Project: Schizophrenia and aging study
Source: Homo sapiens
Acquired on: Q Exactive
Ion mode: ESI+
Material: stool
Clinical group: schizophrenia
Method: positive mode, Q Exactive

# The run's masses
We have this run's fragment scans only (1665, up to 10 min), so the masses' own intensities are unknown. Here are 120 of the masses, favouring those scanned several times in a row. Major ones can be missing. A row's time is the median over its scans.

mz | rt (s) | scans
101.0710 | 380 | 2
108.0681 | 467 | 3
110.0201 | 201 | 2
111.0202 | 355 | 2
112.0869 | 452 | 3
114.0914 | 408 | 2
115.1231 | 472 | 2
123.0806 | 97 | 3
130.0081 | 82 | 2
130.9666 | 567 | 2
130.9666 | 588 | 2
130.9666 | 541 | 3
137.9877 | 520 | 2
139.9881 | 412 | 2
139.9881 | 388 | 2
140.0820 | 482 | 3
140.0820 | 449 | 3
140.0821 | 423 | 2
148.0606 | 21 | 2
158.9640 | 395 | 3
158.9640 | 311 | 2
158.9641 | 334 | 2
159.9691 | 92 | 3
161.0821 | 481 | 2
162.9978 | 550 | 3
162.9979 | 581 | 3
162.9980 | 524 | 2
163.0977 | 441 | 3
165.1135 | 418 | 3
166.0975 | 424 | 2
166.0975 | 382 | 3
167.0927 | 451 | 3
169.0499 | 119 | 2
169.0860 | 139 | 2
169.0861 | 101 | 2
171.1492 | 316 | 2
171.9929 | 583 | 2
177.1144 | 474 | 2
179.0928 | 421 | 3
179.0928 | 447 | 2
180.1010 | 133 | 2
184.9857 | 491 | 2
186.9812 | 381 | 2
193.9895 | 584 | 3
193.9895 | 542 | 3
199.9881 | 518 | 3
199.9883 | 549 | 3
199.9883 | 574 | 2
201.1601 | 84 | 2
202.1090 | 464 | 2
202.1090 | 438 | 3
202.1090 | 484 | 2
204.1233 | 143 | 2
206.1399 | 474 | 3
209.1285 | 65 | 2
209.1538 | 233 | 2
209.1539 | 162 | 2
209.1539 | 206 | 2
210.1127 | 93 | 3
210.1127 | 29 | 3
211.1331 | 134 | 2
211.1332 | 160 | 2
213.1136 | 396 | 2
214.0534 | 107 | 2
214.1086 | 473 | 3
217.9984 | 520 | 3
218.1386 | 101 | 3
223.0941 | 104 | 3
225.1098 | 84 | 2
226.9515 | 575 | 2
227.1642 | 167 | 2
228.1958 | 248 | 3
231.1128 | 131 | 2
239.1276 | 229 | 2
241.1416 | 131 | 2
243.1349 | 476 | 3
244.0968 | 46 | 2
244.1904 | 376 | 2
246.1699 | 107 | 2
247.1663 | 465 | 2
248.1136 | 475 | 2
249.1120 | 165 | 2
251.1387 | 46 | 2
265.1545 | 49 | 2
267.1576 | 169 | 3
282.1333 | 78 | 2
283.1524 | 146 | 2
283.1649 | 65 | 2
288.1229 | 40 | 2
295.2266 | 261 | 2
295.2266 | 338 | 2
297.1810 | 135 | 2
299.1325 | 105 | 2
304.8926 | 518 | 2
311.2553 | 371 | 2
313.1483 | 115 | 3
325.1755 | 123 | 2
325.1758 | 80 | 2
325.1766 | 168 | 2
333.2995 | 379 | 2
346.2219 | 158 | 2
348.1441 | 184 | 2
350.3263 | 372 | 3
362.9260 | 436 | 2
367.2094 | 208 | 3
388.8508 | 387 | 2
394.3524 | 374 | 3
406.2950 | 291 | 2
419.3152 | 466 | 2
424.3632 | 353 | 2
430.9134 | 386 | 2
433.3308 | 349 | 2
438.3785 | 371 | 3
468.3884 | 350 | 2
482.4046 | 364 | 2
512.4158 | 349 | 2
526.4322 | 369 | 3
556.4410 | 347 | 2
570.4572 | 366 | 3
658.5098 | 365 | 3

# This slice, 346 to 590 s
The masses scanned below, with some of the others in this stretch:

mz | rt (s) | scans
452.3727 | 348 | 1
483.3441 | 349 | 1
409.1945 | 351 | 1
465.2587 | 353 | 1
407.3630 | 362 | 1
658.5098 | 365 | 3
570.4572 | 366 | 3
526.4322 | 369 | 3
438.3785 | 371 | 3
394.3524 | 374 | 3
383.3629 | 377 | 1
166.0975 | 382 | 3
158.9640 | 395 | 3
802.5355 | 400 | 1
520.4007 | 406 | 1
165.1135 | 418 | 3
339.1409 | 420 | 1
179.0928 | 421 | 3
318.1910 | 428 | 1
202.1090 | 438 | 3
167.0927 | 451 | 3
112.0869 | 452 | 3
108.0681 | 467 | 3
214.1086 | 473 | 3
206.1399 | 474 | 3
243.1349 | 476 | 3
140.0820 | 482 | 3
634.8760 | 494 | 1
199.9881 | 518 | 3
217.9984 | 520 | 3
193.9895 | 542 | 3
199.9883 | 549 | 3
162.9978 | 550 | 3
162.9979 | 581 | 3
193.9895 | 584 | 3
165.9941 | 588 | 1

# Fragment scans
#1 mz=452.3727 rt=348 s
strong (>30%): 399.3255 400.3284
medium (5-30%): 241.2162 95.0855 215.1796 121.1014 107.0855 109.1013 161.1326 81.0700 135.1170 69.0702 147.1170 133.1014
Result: Ion C27H50NO4+, likely [M+NH4]+ of C27H46O4; structure open. Likely class: Steroids and steroid derivatives.
Candidates for C27H46O4 [M+NH4]+, with the chance of each:
- 3beta,7beta-Dihydroxy-5beta-cholestan-26-oic acid, CC(CCCC(C)C1CCC2C3C(O)CC4CC(O)CCC4(C)C3CCC12C)C(=O)O, p=29%
- 3beta,12alpha-Dihydroxy-5beta-cholestan-26-oic acid, CC(CCCC(C)C1CCC2C3CCC4CC(O)CCC4(C)C3CC(O)C12C)C(=O)O, p=10%
- none of these, p=61%
Annotated peaks:
- 399.3255 C27H43O2+ loss of 2 H2O + NH3
- 241.2162 C15H29O2+
- 215.1796 C16H23+
- 161.1326 C12H17+
- 147.1170 C11H15+
- 135.1170 C10H15+
- 133.1014 C10H13+
- 121.1014 C9H13+
- 109.1013 C8H13+
- 107.0855 C8H11+
- 95.0855 C7H11+
- 81.0700 C6H9+
- 69.0702 C5H9+

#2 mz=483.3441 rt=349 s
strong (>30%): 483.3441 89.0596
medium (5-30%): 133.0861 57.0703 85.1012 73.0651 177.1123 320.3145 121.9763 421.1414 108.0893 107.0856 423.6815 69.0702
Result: Fragments with one fitting formula: 133.0861 C6H13O3+, 107.0856 C8H11+, 89.0596 C4H9O2+, 85.1012 C6H13+, 73.0651 C4H9O+, 69.0702 C5H9+, 57.0703 C4H9+. Formula candidates: C24H52O7P+, score 0.36.

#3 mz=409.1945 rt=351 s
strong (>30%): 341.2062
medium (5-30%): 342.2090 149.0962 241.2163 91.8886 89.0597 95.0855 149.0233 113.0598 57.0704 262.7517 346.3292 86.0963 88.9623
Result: Fragments with one fitting formula: 149.0962 C10H13O+, 113.0598 C6H9O2+, 95.0855 C7H11+, 89.0597 C4H9O2+, 86.0963 C5H12N+, 57.0704 C4H9+. Formula candidates: C18H30N2NaO7+, score 0.13.

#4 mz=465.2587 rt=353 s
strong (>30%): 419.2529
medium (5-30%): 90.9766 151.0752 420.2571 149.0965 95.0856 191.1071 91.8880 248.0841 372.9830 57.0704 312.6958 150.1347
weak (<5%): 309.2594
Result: Precursor loses CH2O2 to 419.2529. Formula candidates: C24H37N2O7+, score 0.81. Top candidate: [M+H]+ of C24H36N2O7. Assuming C24H37N2O7+: assigned ions: 419.2529 C23H35N2O5+, 191.1071 C12H15O2+, 151.0752 C9H11O2+, 149.0965 C10H13O+, 95.0856 C7H11+, 57.0704 C4H9+.

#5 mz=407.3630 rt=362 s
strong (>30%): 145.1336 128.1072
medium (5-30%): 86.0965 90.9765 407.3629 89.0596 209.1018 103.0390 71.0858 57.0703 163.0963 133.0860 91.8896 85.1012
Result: Tentative composition C25H47N2O2+.
Annotated peaks:
- 407.3629 precursor
- 145.1336 C7H17N2O+
- 128.1072 C7H14NO+
- 86.0965 C5H12N+
- 85.1012 C6H13+
- 71.0858 C5H11+
- 57.0703 C4H9+

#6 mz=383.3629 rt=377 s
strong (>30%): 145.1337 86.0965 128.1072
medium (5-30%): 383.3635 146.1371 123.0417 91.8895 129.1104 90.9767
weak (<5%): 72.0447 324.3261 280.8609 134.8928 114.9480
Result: Fragments with one fitting formula: 145.1337 C7H17N2O+, 128.1072 C7H14NO+, 86.0965 C5H12N+. Formula candidates: C23H47N2O2+, score 0.49.

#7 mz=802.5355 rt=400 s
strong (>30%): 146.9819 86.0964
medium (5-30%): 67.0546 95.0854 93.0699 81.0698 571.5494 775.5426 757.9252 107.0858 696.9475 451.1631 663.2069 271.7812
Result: Tentative composition C44H78NNaO8P+.
Annotated peaks:
- 146.9819 C2H5NaO4P+
- 107.0858 C8H11+
- 95.0854 C7H11+
- 93.0699 C7H9+
- 86.0964 C5H12N+
- 81.0698 C6H9+
- 67.0546 C5H7+

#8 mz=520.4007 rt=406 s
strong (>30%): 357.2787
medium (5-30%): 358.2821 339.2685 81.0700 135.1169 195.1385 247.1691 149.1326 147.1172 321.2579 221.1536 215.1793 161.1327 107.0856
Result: Tentative composition C31H54NO5+.
Candidates for C31H50O5 [M+NH4]+, with the chance of each:
- CC(CCC(=O)O)C1CCC2C3CCC4CC(OC(=O)C5CCCCC5)CCC4(C)C3CC(O)C12C (in silico), p=7%
- CC(CCC(=O)O)C1CCC2C3C(O)CC4CC(OC(=O)C5CCCCC5)CCC4(C)C3CCC12C (in silico), p=5%
- none of these, p=88%
Annotated peaks:
- 357.2787 C24H37O2+ loss of C7H17NO3
- 247.1691 C16H23O2+
- 221.1536 C14H21O2+
- 215.1793 C16H23+
- 195.1385 C12H19O2+
- 161.1327 C12H17+
- 149.1326 C11H17+
- 147.1172 C11H15+
- 135.1169 C10H15+
- 107.0856 C8H11+
- 81.0700 C6H9+

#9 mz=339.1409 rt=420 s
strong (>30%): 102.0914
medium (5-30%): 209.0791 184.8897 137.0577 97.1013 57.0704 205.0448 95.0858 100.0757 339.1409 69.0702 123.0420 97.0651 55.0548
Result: Tentative composition C15H24NaO7+. This ion alone may not settle the call. Much of the strong signal is not assigned to this ion.

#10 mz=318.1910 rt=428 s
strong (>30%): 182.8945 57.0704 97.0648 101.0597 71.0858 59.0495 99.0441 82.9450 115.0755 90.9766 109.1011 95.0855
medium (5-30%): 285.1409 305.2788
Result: Ion C15H28NO6+, likely [M+NH4]+ of C15H24O6; structure open. This scan alone may not settle the call.
Annotated peaks:
- 115.0755 C6H11O2+
- 109.1011 C8H13+
- 101.0597 C5H9O2+
- 99.0441 C5H7O2+
- 97.0648 C6H9O+
- 95.0855 C7H11+
- 71.0858 C5H11+
- 59.0495 C3H7O+
- 57.0704 C4H9+

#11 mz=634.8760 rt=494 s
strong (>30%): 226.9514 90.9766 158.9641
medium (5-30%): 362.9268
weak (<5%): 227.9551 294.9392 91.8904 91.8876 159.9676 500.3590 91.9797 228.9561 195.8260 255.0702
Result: Likely salt cluster ion.

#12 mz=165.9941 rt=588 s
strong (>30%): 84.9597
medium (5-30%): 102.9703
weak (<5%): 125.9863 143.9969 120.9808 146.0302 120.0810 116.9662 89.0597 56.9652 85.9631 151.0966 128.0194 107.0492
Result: Probably not a sample metabolite as such: calcium adduct ion, CaC6H6O3+.

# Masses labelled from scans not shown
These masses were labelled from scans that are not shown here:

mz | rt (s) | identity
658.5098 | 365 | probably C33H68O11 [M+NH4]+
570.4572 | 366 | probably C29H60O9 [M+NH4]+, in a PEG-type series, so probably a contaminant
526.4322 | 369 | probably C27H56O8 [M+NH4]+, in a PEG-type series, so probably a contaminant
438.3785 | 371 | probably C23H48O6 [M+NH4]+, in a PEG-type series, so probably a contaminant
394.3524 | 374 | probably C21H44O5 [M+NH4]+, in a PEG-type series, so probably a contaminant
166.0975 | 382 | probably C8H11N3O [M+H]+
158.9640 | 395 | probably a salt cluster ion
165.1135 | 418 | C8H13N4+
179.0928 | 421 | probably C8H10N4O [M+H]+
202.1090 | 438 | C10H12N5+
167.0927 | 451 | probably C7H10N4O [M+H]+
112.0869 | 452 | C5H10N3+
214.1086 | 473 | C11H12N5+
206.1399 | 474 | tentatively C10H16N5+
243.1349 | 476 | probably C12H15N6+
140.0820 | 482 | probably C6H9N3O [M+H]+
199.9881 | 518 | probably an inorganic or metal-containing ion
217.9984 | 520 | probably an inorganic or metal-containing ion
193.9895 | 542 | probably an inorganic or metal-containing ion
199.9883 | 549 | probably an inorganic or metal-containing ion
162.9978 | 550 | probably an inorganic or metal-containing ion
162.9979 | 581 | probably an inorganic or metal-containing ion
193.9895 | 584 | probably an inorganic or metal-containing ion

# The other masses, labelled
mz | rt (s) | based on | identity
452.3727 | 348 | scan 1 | probably C27H46O4 [M+NH4]+
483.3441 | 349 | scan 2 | unlabelled
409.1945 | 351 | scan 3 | unlabelled
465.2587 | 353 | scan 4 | unlabelled
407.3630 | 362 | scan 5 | tentatively C25H47N2O2+
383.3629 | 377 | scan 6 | unlabelled
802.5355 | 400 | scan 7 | tentatively C44H78NNaO8P+
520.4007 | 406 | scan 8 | tentatively C31H54NO5+
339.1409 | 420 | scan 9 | tentatively C15H24NaO7+ (the spectrum may be mixed)
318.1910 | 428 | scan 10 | probably C15H24O6 [M+NH4]+
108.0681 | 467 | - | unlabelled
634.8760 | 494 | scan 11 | probably a salt cluster ion
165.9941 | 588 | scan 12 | probably a calcium adduct ion